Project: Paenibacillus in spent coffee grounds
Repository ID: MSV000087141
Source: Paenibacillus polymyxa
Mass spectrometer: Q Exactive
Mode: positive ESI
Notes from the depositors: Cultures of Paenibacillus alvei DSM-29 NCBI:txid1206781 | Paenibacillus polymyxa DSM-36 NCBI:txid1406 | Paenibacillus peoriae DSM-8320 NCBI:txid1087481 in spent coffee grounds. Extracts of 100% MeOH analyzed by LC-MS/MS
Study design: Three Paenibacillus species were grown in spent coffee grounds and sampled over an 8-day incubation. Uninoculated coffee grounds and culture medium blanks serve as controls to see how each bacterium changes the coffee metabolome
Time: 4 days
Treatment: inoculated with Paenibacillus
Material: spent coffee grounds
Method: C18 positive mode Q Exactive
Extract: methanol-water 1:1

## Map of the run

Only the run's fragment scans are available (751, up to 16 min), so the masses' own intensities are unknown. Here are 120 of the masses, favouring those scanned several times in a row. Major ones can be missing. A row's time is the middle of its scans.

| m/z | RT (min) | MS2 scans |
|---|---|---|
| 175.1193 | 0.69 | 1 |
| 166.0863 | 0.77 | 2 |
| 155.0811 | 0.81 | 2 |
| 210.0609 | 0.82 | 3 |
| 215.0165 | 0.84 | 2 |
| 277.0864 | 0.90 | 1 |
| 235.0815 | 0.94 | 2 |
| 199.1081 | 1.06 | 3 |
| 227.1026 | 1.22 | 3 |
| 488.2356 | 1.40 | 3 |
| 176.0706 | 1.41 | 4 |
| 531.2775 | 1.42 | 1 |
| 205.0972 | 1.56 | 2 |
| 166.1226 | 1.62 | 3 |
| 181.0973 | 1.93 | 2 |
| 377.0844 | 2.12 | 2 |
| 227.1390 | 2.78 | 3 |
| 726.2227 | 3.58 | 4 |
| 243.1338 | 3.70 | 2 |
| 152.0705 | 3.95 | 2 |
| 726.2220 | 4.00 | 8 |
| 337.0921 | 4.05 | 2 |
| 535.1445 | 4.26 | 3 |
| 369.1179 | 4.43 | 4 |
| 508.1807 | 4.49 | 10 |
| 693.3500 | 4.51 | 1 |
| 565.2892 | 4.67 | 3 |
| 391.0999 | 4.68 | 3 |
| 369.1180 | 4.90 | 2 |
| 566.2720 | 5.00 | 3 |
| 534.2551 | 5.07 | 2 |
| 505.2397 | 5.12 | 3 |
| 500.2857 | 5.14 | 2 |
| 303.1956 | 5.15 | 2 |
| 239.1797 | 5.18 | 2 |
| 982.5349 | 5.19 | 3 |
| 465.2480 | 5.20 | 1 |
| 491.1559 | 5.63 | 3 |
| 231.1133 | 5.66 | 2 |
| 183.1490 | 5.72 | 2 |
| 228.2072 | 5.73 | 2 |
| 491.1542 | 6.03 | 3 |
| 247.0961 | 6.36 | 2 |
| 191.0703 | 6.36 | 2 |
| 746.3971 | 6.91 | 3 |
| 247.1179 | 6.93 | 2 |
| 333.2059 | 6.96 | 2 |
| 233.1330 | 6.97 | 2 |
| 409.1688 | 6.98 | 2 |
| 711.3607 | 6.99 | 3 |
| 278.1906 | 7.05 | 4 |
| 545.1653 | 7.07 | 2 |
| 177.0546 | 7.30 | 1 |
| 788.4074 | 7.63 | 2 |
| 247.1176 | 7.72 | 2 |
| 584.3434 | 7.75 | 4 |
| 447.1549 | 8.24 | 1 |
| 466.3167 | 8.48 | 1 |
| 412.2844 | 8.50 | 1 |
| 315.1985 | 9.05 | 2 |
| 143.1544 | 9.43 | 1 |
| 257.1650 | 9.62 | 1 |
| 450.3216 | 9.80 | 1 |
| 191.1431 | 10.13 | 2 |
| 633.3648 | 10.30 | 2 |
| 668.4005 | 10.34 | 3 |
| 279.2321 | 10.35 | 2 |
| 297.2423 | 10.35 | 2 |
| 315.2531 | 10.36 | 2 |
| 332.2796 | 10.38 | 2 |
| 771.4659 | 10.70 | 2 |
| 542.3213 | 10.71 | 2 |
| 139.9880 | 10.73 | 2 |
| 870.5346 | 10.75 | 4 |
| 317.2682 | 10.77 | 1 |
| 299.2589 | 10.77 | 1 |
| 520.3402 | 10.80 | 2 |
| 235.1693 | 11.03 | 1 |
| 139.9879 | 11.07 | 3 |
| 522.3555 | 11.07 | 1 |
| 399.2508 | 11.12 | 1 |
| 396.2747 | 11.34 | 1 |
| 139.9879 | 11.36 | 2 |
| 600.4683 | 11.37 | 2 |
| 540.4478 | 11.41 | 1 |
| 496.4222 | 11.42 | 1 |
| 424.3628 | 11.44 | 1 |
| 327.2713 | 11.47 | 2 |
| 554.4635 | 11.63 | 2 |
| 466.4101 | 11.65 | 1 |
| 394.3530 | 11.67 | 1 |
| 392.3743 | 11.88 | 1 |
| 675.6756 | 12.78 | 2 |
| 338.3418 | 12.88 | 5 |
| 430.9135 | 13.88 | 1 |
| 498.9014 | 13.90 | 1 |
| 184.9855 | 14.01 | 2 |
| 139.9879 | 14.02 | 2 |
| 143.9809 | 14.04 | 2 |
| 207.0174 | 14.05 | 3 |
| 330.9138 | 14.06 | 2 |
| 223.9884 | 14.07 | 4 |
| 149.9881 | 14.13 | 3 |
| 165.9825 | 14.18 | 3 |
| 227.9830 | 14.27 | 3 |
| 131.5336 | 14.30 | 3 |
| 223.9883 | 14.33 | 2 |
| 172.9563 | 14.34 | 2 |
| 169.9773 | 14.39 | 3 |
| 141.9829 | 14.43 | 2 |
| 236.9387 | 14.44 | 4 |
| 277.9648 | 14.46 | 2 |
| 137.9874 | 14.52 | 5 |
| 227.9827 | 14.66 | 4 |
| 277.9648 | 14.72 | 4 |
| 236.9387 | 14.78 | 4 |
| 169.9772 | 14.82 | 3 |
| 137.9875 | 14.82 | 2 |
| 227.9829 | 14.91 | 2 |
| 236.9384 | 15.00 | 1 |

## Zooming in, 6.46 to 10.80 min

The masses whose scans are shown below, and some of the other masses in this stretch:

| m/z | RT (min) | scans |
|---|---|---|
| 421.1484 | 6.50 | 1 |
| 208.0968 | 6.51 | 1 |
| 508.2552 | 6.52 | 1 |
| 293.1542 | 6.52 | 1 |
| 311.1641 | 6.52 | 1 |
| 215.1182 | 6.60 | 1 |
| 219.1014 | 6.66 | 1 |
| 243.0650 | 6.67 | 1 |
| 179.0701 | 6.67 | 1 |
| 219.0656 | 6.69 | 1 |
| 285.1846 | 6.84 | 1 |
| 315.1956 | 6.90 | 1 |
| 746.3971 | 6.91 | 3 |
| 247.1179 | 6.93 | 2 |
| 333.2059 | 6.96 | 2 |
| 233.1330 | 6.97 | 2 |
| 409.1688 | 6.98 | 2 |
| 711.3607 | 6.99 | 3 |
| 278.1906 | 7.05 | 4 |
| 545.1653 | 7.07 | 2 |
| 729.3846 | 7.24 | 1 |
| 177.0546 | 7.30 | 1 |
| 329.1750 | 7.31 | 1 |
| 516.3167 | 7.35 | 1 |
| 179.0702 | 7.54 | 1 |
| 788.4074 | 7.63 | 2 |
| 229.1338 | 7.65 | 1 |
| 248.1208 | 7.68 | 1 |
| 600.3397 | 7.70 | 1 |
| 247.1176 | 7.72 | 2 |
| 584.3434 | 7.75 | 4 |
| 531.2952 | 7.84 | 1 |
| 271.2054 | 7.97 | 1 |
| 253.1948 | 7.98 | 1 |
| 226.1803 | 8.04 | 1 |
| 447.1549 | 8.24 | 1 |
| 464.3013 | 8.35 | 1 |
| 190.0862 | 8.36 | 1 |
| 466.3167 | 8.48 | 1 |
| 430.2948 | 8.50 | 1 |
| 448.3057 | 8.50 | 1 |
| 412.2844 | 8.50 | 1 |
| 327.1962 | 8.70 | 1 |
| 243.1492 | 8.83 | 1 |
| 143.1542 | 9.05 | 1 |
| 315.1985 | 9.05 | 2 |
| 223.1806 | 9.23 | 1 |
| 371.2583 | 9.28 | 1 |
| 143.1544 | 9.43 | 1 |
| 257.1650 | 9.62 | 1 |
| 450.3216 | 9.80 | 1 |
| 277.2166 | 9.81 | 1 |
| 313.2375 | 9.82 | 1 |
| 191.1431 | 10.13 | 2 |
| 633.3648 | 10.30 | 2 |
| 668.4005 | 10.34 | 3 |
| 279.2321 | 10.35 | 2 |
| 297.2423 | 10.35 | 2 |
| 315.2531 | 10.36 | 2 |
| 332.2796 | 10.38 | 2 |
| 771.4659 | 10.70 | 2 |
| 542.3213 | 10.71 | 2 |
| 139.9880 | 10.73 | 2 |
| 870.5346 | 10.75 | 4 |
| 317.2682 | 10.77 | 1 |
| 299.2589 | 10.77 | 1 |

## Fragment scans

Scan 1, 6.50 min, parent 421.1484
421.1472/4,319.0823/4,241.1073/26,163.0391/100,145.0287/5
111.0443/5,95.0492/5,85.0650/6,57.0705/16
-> The ion is C21H25O9+. (p = 0.99).
Peaks:
- 421.1472: precursor
- 319.0823: C16H15O7+
- 241.1073: C12H17O5+
- 163.0391: C9H7O3+
- 145.0287: C9H5O2+
- 111.0443: C6H7O2+
- 95.0492: C6H7O+
- 85.0650: C5H9O+
- 57.0705: C4H9+

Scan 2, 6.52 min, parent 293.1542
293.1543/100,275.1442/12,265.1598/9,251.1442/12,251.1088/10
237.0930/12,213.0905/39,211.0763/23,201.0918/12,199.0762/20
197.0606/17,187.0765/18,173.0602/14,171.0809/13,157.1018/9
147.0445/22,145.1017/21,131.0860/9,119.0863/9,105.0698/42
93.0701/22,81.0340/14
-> Ion formula probably C20H21O2+. (p = 0.89).
Peaks:
- 293.1543: precursor
- 275.1442: C20H19O+
- 265.1598: C19H21O+
- 251.1442: C18H19O+
- 213.0905: C14H13O2+
- 211.0763: C14H11O2+
- 201.0918: C13H13O2+
- 199.0762: C13H11O2+
- 197.0606: C13H9O2+
- 187.0765: C12H11O2+
- 173.0602: C11H9O2+
- 171.0809: C12H11O+
- 157.1018: C12H13+
- 147.0445: C9H7O2+
- 145.1017: C11H13+
- 131.0860: C10H11+
- 119.0863: C9H11+
- 105.0698: C8H9+
- 93.0701: C7H9+
- 81.0340: C5H5O+

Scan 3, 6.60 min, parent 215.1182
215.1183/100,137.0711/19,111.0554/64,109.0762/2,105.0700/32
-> The ion is C13H15N2O+. (p = 0.99).
Peaks:
- 215.1183: precursor
- 137.0711: C7H9N2O+
- 111.0554: C5H7N2O+
- 105.0700: C8H9+

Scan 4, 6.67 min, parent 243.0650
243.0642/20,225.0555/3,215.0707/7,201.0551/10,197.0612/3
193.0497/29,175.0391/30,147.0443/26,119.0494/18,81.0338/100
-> The ion is C14H11O4+. (p = 0.99).
Peaks:
- 243.0642: precursor
- 215.0707: C13H11O3+
- 201.0551: C12H9O3+
- 193.0497: C10H9O4+
- 175.0391: C10H7O3+
- 147.0443: C9H7O2+
- 119.0494: C8H7O+
- 81.0338: C5H5O+

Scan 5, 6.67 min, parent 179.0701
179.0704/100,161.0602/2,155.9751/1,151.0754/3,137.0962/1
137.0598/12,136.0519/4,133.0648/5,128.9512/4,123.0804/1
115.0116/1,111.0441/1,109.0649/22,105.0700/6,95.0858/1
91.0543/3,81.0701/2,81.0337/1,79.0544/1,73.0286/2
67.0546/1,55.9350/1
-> C10H11O3+; most likely C10H10O3 as [M+H]+. No structure assigned. (p = 0.78).
Peaks:
- 179.0704: precursor
- 161.0602: C10H9O2+
- 151.0754: C9H11O2+
- 137.0598: C8H9O2+
- 136.0519: C8H8O2+•
- 133.0648: C9H9O+
- 123.0804: C8H11O+
- 109.0649: C7H9O+
- 105.0700: C8H9+
- 95.0858: C7H11+
- 91.0543: C7H7+
- 81.0701: C6H9+
- 81.0337: C5H5O+
- 73.0286: C3H5O2+
- 67.0546: C5H7+

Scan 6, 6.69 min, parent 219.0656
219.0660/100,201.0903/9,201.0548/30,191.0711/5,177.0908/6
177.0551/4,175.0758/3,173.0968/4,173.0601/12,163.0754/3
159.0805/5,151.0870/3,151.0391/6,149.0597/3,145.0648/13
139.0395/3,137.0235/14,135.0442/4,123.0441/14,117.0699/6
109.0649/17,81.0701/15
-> The ion is C12H11O4+. (p = 0.99).
Peaks:
- 219.0660: precursor
- 201.0548: C12H9O3+
- 191.0711: C11H11O3+
- 177.0551: C10H9O3+
- 175.0758: C11H11O2+
- 173.0601: C11H9O2+
- 163.0754: C10H11O2+
- 151.0391: C8H7O3+
- 149.0597: C9H9O2+
- 145.0648: C10H9O+
- 139.0395: C7H7O3+
- 137.0235: C7H5O3+
- 135.0442: C8H7O2+
- 123.0441: C7H7O2+
- 117.0699: C9H9+

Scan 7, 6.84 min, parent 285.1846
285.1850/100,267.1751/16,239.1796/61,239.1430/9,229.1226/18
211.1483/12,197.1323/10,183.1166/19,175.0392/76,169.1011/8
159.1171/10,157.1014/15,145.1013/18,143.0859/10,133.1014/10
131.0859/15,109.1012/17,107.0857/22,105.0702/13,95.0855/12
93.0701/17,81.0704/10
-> The ion is C19H25O2+. (p = 1.00).
Peaks:
- 285.1850: precursor
- 267.1751: C19H23O+
- 239.1796: C18H23+
- 239.1430: C17H19O+
- 229.1226: C15H17O2+
- 211.1483: C16H19+
- 197.1323: C15H17+
- 183.1166: C14H15+
- 169.1011: C13H13+
- 159.1171: C12H15+
- 157.1014: C12H13+
- 145.1013: C11H13+
- 143.0859: C11H11+
- 133.1014: C10H13+
- 131.0859: C10H11+
- 109.1012: C8H13+
- 107.0857: C8H11+
- 105.0702: C8H9+
- 95.0855: C7H11+
- 93.0701: C7H9+
- 81.0704: C6H9+

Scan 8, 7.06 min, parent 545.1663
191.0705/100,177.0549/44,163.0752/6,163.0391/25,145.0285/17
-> The ion is C27H29O12+. (p = 1.00). Class: Organooxygen compounds.
Peaks:
- 191.0705: C11H11O3+
- 177.0549: C10H9O3+
- 163.0752: C10H11O2+
- 163.0391: C9H7O3+
- 145.0285: C9H5O2+

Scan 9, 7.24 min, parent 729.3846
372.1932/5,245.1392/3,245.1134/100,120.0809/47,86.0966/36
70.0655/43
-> Low-mass fragments fit 120.0809 C8H10N+, 86.0966 C5H12N+, 70.0655 C4H8N+. Possible markers: 120.0809 (phenylalanine immonium), 86.0966 (leucine or isoleucine immonium), 70.0655 (proline immonium).

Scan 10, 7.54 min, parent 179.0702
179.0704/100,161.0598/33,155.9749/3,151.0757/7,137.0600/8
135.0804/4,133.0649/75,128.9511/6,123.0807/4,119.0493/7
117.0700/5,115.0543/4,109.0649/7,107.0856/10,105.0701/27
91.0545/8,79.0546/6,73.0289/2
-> The ion is C10H11O3+. (p = 1.00).
Peaks:
- 179.0704: precursor
- 161.0598: C10H9O2+
- 151.0757: C9H11O2+
- 137.0600: C8H9O2+
- 135.0804: C9H11O+
- 133.0649: C9H9O+
- 123.0807: C8H11O+
- 119.0493: C8H7O+
- 117.0700: C9H9+
- 115.0543: C9H7+
- 109.0649: C7H9O+
- 107.0856: C8H11+
- 105.0701: C8H9+
- 91.0545: C7H7+
- 79.0546: C6H7+

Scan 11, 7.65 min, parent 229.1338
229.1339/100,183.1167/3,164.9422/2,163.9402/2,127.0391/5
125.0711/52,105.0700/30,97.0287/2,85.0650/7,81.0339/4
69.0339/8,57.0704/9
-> The ion is C14H17N2O+. (p = 0.99).
Peaks:
- 229.1339: precursor
- 125.0711: C6H9N2O+
- 105.0700: C8H9+
- 85.0650: C5H9O+
- 81.0339: C5H5O+
- 69.0339: C4H5O+
- 57.0704: C4H9+

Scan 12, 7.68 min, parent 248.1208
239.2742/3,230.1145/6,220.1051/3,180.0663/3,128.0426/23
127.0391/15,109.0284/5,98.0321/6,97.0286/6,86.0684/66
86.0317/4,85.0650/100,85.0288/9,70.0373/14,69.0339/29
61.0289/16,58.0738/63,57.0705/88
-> C11H19O6+; most likely C11H20O7 as [M+H-H2O]+. No structure assigned. What was isolated is the M+1 isotope of that ion. (p = 0.74)

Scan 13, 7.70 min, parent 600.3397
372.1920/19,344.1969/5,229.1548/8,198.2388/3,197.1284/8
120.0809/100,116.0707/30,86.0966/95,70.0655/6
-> C31H46N5O7+; most likely C31H45N5O7 as [M+H]+. No structure assigned. (p = 0.97).
Peaks:
- 372.1920: C20H26N3O4+
- 344.1969: C19H26N3O3+
- 229.1548: C11H21N2O3+
- 197.1284: C10H17N2O2+
- 120.0809: C8H10N+
- 116.0707: C5H10NO2+
- 86.0966: C5H12N+
- 70.0655: C4H8N+
Structure candidates for C31H45N5O7 [M+H]+, most likely first:
- CCC(C)C(NC(=O)C(Cc1ccccc1)NC(=O)C(CC(C)C)NC(=O)C1CCC(=O)N1)C(=O)N1CCCC1C(=O)O (in silico) 9%
- CCC(C)C(NC(=O)C1CCC(=O)N1)C(=O)NC(Cc1ccccc1)C(=O)NC(C(=O)N1CCCC1C(=O)O)C(C)CC (in silico) 7%
- other 84%

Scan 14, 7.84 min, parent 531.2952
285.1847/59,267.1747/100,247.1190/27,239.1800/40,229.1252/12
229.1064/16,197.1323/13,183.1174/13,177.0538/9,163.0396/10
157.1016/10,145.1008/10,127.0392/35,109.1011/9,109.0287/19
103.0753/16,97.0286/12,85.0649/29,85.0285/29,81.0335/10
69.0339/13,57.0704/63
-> The ion is C30H43O8+. (p = 0.98).
Peaks:
- 285.1847: C19H25O2+
- 267.1747: C19H23O+
- 239.1800: C18H23+
- 229.1064: C11H17O5+
- 197.1323: C15H17+
- 183.1174: C14H15+
- 163.0396: C9H7O3+
- 157.1016: C12H13+
- 145.1008: C11H13+
- 127.0392: C6H7O3+
- 109.1011: C8H13+
- 109.0287: C6H5O2+
- 103.0753: C5H11O2+
- 97.0286: C5H5O2+
- 85.0649: C5H9O+
- 85.0285: C4H5O2+
- 81.0335: C5H5O+
- 69.0339: C4H5O+
- 57.0704: C4H9+
Structure candidates for C30H46O10 [M+H-2H2O]+, most likely first:
- C=C1C2CCC3C4(C)CC(OC5OC(COC(=O)CC(C)C)C(O)C(O)C5O)CC(C(=O)O)C4CCC3(C2)C1O 35%
- C=C1C2CCC3C4(C)CC(OC5OC(CO)C(O)C(O)C5OC(=O)CC(C)C)CC(C(=O)O)C4CCC3(C2)C1O 10%
- other 55%

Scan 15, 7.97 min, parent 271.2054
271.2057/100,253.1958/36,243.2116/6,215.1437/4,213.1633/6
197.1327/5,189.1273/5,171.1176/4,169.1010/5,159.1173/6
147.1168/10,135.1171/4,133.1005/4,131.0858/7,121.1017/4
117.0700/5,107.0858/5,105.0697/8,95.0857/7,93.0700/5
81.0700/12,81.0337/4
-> The ion is C19H27O+. (p = 1.00).
Peaks:
- 271.2057: precursor
- 253.1958: C19H25+
- 243.2116: C18H27+
- 215.1437: C15H19O+
- 213.1633: C16H21+
- 197.1327: C15H17+
- 189.1273: C13H17O+
- 171.1176: C13H15+
- 169.1010: C13H13+
- 159.1173: C12H15+
- 147.1168: C11H15+
- 135.1171: C10H15+
- 133.1005: C10H13+
- 131.0858: C10H11+
- 121.1017: C9H13+
- 117.0700: C9H9+
- 107.0858: C8H11+
- 105.0697: C8H9+
- 95.0857: C7H11+
- 93.0700: C7H9+
- 81.0700: C6H9+
- 81.0337: C5H5O+

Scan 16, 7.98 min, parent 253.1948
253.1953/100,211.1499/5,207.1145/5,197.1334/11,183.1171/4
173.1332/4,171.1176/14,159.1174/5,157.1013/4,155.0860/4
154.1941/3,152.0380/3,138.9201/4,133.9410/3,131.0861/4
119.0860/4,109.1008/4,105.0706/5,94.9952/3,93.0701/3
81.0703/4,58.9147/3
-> Ion formula probably C19H25+. (p = 0.76).
Peaks:
- 253.1953: precursor
- 197.1334: C15H17+
- 183.1171: C14H15+
- 173.1332: C13H17+
- 171.1176: C13H15+
- 159.1174: C12H15+
- 157.1013: C12H13+
- 155.0860: C12H11+
- 131.0861: C10H11+
- 119.0860: C9H11+
- 109.1008: C8H13+
- 105.0706: C8H9+
- 93.0701: C7H9+
- 81.0703: C6H9+

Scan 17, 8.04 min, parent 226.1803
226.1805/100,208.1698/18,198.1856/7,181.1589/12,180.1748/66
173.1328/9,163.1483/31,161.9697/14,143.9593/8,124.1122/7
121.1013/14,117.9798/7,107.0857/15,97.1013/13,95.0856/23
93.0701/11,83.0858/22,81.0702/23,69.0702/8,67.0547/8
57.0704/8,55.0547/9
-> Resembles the [M+H-H2O]+ spectrum of FA 13:1;O2 (m/z 227.1642); the precursor differs by +HN -O. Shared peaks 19, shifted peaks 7. That gives C13H24NO2+. Treat the relationship as a lead only.
Peaks:
- 226.1805: precursor
- 181.1589: C12H21O+
- 180.1748: C12H22N+
- 163.1483: C12H19+
- 124.1122: C8H14N+
- 121.1013: C9H13+
- 107.0857: C8H11+
- 97.1013: C7H13+
- 95.0856: C7H11+
- 93.0701: C7H9+
- 83.0858: C6H11+
- 81.0702: C6H9+
- 69.0702: C5H9+
- 67.0547: C5H7+
- 57.0704: C4H9+
- 55.0547: C4H7+

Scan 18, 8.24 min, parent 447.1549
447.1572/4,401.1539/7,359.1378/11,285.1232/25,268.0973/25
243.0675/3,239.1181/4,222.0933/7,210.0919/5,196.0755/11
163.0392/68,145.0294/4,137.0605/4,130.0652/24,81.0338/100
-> C25H23N2O6+; most likely C25H22N2O6 as [M+H]+. No structure assigned. (p = 1.00).
Peaks:
- 447.1572: precursor
- 285.1232: C16H17N2O3+
- 268.0973: C16H14NO3+
- 239.1181: C15H15N2O+
- 210.0919: C14H12NO+
- 196.0755: C13H10NO+
- 163.0392: C9H7O3+
- 137.0605: C8H9O2+
- 130.0652: C9H8N+
- 81.0338: C5H5O+
Structure candidates for C25H22N2O6 [M+H]+, most likely first:
- O=C(O)C(Cc1c[nH]c2ccccc12)N(Cc1ccco1)C(=O)C=Cc1ccc(O)c(O)c1 (in silico) 22%
- other 78%

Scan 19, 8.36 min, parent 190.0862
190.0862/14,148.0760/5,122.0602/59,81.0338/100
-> The ion is C11H12NO2+. (p = 0.99).
Peaks:
- 190.0862: precursor
- 148.0760: C9H10NO+
- 122.0602: C7H8NO+
- 81.0338: C5H5O+
Structure candidates for C11H11NO2 [M+H]+, most likely first:
- 4-(furan-2-ylmethylamino)phenol, Oc1ccc(NCc2ccco2)cc1 7%
- 2-Acetyl-1-furfurylpyrrole, CC(=O)c1cccn1Cc1ccco1 5%
- other 88%

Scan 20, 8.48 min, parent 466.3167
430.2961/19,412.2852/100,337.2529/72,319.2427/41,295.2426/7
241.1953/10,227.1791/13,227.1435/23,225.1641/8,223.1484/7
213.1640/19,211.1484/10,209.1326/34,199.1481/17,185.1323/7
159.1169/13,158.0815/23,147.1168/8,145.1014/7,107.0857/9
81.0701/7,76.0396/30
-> Putatively glycocholic acid (C26H43NO6, [M+H]+): CC(CCC(=O)NCC(=O)O)C1CCC2C3C(O)CC4CC(O)CCC4(C)C3CC(O)C12C.
Peaks:
- 430.2961: C26H40NO4+
- 412.2852: C26H38NO3+
- 337.2529: C24H33O+
- 319.2427: C24H31+
- 241.1953: C18H25+
- 227.1791: C17H23+
- 227.1435: C16H19O+
- 225.1641: C17H21+
- 223.1484: C17H19+
- 213.1640: C16H21+
- 211.1484: C16H19+
- 209.1326: C16H17+
- 199.1481: C15H19+
- 185.1323: C14H17+
- 159.1169: C12H15+
- 158.0815: C7H12NO3+
- 147.1168: C11H15+
- 145.1014: C11H13+
- 107.0857: C8H11+
- 81.0701: C6H9+
- 76.0396: C2H6NO2+

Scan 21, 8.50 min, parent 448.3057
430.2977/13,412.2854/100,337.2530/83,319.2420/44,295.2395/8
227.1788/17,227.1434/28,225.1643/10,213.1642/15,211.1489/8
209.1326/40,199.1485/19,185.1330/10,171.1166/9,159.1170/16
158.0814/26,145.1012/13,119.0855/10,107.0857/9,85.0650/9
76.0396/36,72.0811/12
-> Comes out with scan 20, and together they fit one molecule, C26H43NO6, as [M+H]+ there and [M+H-H2O]+ here. The ion is then C26H42NO5+.
Peaks:
- 412.2854: C26H38NO3+
- 337.2530: C24H33O+
- 319.2420: C24H31+
- 227.1788: C17H23+
- 227.1434: C16H19O+
- 225.1643: C17H21+
- 213.1642: C16H21+
- 211.1489: C16H19+
- 209.1326: C16H17+
- 199.1485: C15H19+
- 185.1330: C14H17+
- 171.1166: C13H15+
- 159.1170: C12H15+
- 158.0814: C7H12NO3+
- 145.1012: C11H13+
- 119.0855: C9H11+
- 107.0857: C8H11+
- 85.0650: C5H9O+
- 76.0396: C2H6NO2+
- 72.0811: C4H10N+

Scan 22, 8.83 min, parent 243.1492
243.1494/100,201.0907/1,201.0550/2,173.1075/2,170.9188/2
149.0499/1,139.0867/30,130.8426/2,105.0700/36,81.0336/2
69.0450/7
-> The ion is C15H19N2O+. (p = 1.00).
Peaks:
- 243.1494: precursor
- 173.1075: C11H13N2+
- 139.0867: C7H11N2O+
- 105.0700: C8H9+
- 81.0336: C5H5O+
- 69.0450: C3H5N2+

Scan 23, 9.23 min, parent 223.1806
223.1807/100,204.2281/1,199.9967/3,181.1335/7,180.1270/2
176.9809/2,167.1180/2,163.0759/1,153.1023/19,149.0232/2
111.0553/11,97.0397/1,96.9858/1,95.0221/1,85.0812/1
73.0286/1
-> C13H23N2O+; most likely C13H22N2O as [M+H]+. No structure assigned. (p = 0.87).
Peaks:
- 223.1807: precursor
- 181.1335: C10H17N2O+
- 167.1180: C9H15N2O+
- 153.1023: C8H13N2O+
- 111.0553: C5H7N2O+
- 97.0397: C4H5N2O+

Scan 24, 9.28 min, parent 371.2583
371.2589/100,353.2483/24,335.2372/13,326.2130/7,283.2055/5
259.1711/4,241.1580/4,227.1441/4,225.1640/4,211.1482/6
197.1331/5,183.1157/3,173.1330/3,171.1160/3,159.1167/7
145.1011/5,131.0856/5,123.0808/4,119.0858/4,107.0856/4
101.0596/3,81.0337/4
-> The ion is C24H35O3+. (p = 1.00).
Peaks:
- 371.2589: precursor
- 353.2483: C24H33O2+
- 335.2372: C24H31O+
- 283.2055: C20H27O+
- 241.1580: C17H21O+
- 227.1441: C16H19O+
- 225.1640: C17H21+
- 211.1482: C16H19+
- 197.1331: C15H17+
- 173.1330: C13H17+
- 171.1160: C13H15+
- 159.1167: C12H15+
- 145.1011: C11H13+
- 131.0856: C10H11+
- 123.0808: C8H11O+
- 119.0858: C9H11+
- 107.0856: C8H11+
- 101.0596: C5H9O2+
- 81.0337: C5H5O+

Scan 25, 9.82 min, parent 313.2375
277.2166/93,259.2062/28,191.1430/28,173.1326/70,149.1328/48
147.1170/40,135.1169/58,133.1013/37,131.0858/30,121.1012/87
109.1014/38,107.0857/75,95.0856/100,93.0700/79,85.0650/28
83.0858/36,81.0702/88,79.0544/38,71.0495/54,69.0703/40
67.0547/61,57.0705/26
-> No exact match. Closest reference: FA 18:2;O3 ([M+H-H2O]+ 311.2217), shifted by +2.0157 (+H2). (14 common, 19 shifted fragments) Ion formula C18H33O4+. Reads as two more hydrogens (a reduced form). The formula is firmer than the structure.
Peaks:
- 277.2166: C18H29O2+
- 259.2062: C18H27O+
- 149.1328: C11H17+
- 147.1170: C11H15+
- 135.1169: C10H15+
- 133.1013: C10H13+
- 131.0858: C10H11+
- 121.1012: C9H13+
- 109.1014: C8H13+
- 107.0857: C8H11+
- 95.0856: C7H11+
- 93.0700: C7H9+
- 85.0650: C5H9O+
- 83.0858: C6H11+
- 81.0702: C6H9+
- 79.0544: C6H7+
- 69.0703: C5H9+
- 67.0547: C5H7+
- 57.0705: C4H9+

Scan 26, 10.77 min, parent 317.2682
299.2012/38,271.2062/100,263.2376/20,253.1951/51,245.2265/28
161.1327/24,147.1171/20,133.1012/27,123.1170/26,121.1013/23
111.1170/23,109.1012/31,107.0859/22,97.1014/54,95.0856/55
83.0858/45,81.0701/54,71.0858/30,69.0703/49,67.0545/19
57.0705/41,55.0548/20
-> The ion is C18H37O4+. (p = 1.00).
Peaks:
- 263.2376: C18H31O+
- 245.2265: C18H29+
- 161.1327: C12H17+
- 147.1171: C11H15+
- 133.1012: C10H13+
- 123.1170: C9H15+
- 121.1013: C9H13+
- 111.1170: C8H15+
- 109.1012: C8H13+
- 107.0859: C8H11+
- 97.1014: C7H13+
- 95.0856: C7H11+
- 83.0858: C6H11+
- 81.0701: C6H9+
- 71.0858: C5H11+
- 69.0703: C5H9+
- 67.0545: C5H7+
- 57.0705: C4H9+
- 55.0548: C4H7+

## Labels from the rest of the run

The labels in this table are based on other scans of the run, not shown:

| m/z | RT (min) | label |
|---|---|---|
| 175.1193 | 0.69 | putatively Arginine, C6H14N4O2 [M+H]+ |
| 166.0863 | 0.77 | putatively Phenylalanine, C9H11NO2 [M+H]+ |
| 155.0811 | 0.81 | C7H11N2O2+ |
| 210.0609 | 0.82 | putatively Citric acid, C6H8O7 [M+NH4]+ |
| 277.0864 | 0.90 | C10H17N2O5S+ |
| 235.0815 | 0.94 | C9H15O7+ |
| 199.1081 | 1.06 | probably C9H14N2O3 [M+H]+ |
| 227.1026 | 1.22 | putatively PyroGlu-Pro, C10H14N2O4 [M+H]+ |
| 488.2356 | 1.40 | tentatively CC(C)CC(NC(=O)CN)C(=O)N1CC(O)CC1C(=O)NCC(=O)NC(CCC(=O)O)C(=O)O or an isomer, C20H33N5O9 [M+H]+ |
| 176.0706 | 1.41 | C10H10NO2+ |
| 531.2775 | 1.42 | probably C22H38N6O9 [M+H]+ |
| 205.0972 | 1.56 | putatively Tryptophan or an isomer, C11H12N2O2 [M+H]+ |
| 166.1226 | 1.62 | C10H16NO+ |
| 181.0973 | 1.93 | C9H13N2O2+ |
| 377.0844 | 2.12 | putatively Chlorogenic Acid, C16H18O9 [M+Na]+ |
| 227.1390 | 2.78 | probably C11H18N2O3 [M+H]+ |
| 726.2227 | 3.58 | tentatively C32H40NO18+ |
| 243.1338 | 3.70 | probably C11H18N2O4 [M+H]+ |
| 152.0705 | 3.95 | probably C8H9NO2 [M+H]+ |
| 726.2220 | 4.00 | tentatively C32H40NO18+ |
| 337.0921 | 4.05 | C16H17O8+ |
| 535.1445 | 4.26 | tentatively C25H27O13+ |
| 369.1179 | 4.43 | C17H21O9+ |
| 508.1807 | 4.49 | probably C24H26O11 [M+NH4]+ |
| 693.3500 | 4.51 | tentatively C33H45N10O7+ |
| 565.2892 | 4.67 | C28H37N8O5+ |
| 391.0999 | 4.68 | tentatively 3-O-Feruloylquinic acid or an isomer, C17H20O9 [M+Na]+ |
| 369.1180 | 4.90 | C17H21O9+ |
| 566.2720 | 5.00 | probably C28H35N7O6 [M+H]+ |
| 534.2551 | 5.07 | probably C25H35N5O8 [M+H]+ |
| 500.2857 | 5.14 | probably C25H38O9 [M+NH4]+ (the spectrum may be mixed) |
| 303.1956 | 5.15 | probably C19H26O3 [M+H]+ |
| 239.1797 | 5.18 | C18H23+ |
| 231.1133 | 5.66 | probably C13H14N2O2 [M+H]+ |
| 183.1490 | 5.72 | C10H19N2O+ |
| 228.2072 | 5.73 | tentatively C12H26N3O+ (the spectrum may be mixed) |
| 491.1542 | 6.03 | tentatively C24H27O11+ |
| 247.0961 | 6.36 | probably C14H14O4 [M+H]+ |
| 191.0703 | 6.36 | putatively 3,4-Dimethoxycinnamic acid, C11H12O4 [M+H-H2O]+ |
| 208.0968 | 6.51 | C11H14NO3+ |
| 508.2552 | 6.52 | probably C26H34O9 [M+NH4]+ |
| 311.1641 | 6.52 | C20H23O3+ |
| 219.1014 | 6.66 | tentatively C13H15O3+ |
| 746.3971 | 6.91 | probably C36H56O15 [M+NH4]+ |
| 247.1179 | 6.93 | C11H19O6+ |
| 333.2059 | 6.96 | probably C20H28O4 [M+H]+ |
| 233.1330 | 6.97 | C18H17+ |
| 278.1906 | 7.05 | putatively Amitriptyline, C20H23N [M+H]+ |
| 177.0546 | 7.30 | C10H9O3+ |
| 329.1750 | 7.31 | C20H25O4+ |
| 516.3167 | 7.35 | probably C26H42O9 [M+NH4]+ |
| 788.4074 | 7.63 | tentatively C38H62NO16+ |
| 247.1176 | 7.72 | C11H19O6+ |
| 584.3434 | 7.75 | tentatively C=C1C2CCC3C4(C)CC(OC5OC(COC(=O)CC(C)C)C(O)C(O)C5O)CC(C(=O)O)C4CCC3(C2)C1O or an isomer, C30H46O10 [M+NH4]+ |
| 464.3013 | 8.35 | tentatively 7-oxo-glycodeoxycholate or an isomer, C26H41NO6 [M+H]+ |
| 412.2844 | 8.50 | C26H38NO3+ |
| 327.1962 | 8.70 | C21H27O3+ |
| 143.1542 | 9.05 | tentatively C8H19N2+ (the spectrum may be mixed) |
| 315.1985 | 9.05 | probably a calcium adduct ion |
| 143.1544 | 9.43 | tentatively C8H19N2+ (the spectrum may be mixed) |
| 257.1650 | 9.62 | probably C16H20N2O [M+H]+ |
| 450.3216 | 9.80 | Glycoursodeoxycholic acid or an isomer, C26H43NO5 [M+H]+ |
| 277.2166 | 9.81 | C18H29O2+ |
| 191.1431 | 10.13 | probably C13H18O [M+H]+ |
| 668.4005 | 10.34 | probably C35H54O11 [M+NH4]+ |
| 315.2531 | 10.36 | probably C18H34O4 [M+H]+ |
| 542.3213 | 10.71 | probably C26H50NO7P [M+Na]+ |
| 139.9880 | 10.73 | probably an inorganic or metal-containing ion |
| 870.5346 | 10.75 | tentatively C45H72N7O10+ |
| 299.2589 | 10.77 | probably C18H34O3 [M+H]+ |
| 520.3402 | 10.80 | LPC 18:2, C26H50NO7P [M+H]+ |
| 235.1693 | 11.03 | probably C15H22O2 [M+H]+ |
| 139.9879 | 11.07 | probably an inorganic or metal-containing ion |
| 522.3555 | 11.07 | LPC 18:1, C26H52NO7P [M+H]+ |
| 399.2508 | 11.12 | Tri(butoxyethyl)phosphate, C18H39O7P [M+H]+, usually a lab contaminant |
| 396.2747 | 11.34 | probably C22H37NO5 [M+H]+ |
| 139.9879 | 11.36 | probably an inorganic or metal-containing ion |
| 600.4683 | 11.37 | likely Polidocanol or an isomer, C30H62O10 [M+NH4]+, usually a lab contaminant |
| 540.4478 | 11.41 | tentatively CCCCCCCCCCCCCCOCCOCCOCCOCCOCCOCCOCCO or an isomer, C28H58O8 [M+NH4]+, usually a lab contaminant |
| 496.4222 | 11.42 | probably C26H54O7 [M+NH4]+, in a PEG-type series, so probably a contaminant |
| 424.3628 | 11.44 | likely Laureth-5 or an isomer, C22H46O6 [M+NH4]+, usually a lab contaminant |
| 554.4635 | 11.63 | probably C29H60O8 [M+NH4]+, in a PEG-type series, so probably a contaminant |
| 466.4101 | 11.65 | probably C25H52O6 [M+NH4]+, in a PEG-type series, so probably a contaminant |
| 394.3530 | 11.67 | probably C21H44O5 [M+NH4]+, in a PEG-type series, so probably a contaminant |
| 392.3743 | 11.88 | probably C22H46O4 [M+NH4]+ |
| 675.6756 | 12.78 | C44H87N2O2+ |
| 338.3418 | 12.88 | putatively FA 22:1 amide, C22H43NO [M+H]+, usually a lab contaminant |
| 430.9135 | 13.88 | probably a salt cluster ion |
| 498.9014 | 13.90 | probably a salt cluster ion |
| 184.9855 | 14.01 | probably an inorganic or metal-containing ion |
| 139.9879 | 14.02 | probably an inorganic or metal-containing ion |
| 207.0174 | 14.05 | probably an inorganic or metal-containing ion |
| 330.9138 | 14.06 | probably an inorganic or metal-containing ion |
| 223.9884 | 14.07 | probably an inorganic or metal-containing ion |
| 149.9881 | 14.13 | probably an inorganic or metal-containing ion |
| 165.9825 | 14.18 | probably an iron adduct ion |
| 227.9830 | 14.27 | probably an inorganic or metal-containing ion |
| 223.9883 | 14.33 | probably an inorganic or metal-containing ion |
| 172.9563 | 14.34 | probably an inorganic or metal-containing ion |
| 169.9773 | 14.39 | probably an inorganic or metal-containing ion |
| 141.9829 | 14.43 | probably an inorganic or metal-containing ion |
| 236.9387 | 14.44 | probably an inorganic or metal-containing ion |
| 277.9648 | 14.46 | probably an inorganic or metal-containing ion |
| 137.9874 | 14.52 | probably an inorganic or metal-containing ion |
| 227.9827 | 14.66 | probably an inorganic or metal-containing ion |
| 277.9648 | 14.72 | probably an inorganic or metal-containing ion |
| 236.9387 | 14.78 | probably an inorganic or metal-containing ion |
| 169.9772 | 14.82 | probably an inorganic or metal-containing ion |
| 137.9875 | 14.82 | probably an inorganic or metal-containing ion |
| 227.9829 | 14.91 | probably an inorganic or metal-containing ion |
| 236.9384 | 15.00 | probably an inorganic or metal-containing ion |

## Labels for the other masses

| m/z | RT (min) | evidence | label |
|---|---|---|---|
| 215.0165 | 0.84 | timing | probably [M+Na]+ of the molecule that gives 210.0609 (putatively Citric acid) |
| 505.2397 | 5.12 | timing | probably [M+Na]+ of the molecule that gives 500.2857 (C25H38O9) |
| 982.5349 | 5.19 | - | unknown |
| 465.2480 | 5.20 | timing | probably [M+H-H2O]+ of the molecule that gives 500.2857 (C25H38O9) |
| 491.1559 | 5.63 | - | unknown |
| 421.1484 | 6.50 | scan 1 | C21H25O9+ |
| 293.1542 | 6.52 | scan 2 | tentatively C20H21O2+ |
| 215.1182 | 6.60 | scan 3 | C13H15N2O+ |
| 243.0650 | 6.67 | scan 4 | C14H11O4+ |
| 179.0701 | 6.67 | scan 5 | probably C10H10O3 [M+H]+ |
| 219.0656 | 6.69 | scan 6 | C12H11O4+ |
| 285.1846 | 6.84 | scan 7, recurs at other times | C19H25O2+ (perhaps background, or a peak's tail) |
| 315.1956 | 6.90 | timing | probably [M+H-H2O]+ of the molecule that gives 333.2059 (C20H28O4) |
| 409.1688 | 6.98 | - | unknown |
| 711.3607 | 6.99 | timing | probably [M+H-H2O]+ of the molecule that gives 746.3971 (C36H56O15) |
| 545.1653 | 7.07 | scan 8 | C27H29O12+ |
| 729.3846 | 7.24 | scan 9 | unknown |
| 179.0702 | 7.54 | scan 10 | C10H11O3+ |
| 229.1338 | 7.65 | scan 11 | C14H17N2O+ |
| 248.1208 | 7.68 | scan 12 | perhaps an isotope peak of C11H19O6+ |
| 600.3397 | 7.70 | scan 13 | probably C31H45N5O7 [M+H]+ |
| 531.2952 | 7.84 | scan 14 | C30H43O8+ |
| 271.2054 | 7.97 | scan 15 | C19H27O+ |
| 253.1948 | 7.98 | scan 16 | tentatively C19H25+ |
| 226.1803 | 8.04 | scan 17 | C13H24NO2+ |
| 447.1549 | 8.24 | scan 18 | probably C25H22N2O6 [M+H]+ |
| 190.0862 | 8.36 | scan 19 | C11H12NO2+ |
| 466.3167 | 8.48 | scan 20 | putatively glycocholic acid, C26H43NO6 [M+H]+ |
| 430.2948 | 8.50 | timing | probably [M+H-2H2O]+ of the molecule that gives 466.3167 (putatively glycocholic acid) |
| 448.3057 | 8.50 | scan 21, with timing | probably [M+H-H2O]+ of the molecule that gives 466.3167 (putatively glycocholic acid) |
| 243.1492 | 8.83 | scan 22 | C15H19N2O+ |
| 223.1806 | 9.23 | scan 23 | probably C13H22N2O [M+H]+ |
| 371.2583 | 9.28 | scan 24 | C24H35O3+ |
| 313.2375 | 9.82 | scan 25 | C18H33O4+ |
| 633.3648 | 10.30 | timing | probably [M+H-H2O]+ of the molecule that gives 668.4005 (C35H54O11) |
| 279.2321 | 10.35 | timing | probably [M+H-2H2O]+ of the molecule that gives 315.2531 (C18H34O4) |
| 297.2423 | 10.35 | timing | probably [M+H-H2O]+ of the molecule that gives 315.2531 (C18H34O4) |
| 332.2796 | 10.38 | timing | probably [M+NH4]+ of the molecule that gives 315.2531 (C18H34O4) |
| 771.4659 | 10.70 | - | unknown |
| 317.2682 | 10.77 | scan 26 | C18H37O4+ |
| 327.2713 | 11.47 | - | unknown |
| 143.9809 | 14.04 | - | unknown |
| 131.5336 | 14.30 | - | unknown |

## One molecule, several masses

- At 0.82 min, 2 masses probably come from one molecule, putatively Citric acid (C6H8O7): 210.0609 [M+NH4]+ and 215.0165 [M+Na]+.
- At 5.14 min, 3 masses probably come from one molecule, C25H38O9: 500.2857 [M+NH4]+, 505.2397 [M+Na]+ and 465.2480 [M+H-H2O]+.
- At 6.91 min, 2 masses probably come from one molecule, C36H56O15: 746.3971 [M+NH4]+ and 711.3607 [M+H-H2O]+.
- At 6.96 min, 2 masses probably come from one molecule, C20H28O4: 333.2059 [M+H]+ and 315.1956 [M+H-H2O]+.
- At 8.48 min, 3 masses probably come from one molecule, putatively glycocholic acid (C26H43NO6): 466.3167 [M+H]+, 448.3057 [M+H-H2O]+ and 430.2948 [M+H-2H2O]+.
- At 10.34 min, 2 masses probably come from one molecule, C35H54O11: 668.4005 [M+NH4]+ and 633.3648 [M+H-H2O]+.
- At 10.36 min, 4 masses probably come from one molecule, C18H34O4: 315.2531 [M+H]+, 332.2796 [M+NH4]+, 297.2423 [M+H-H2O]+ and 279.2321 [M+H-2H2O]+.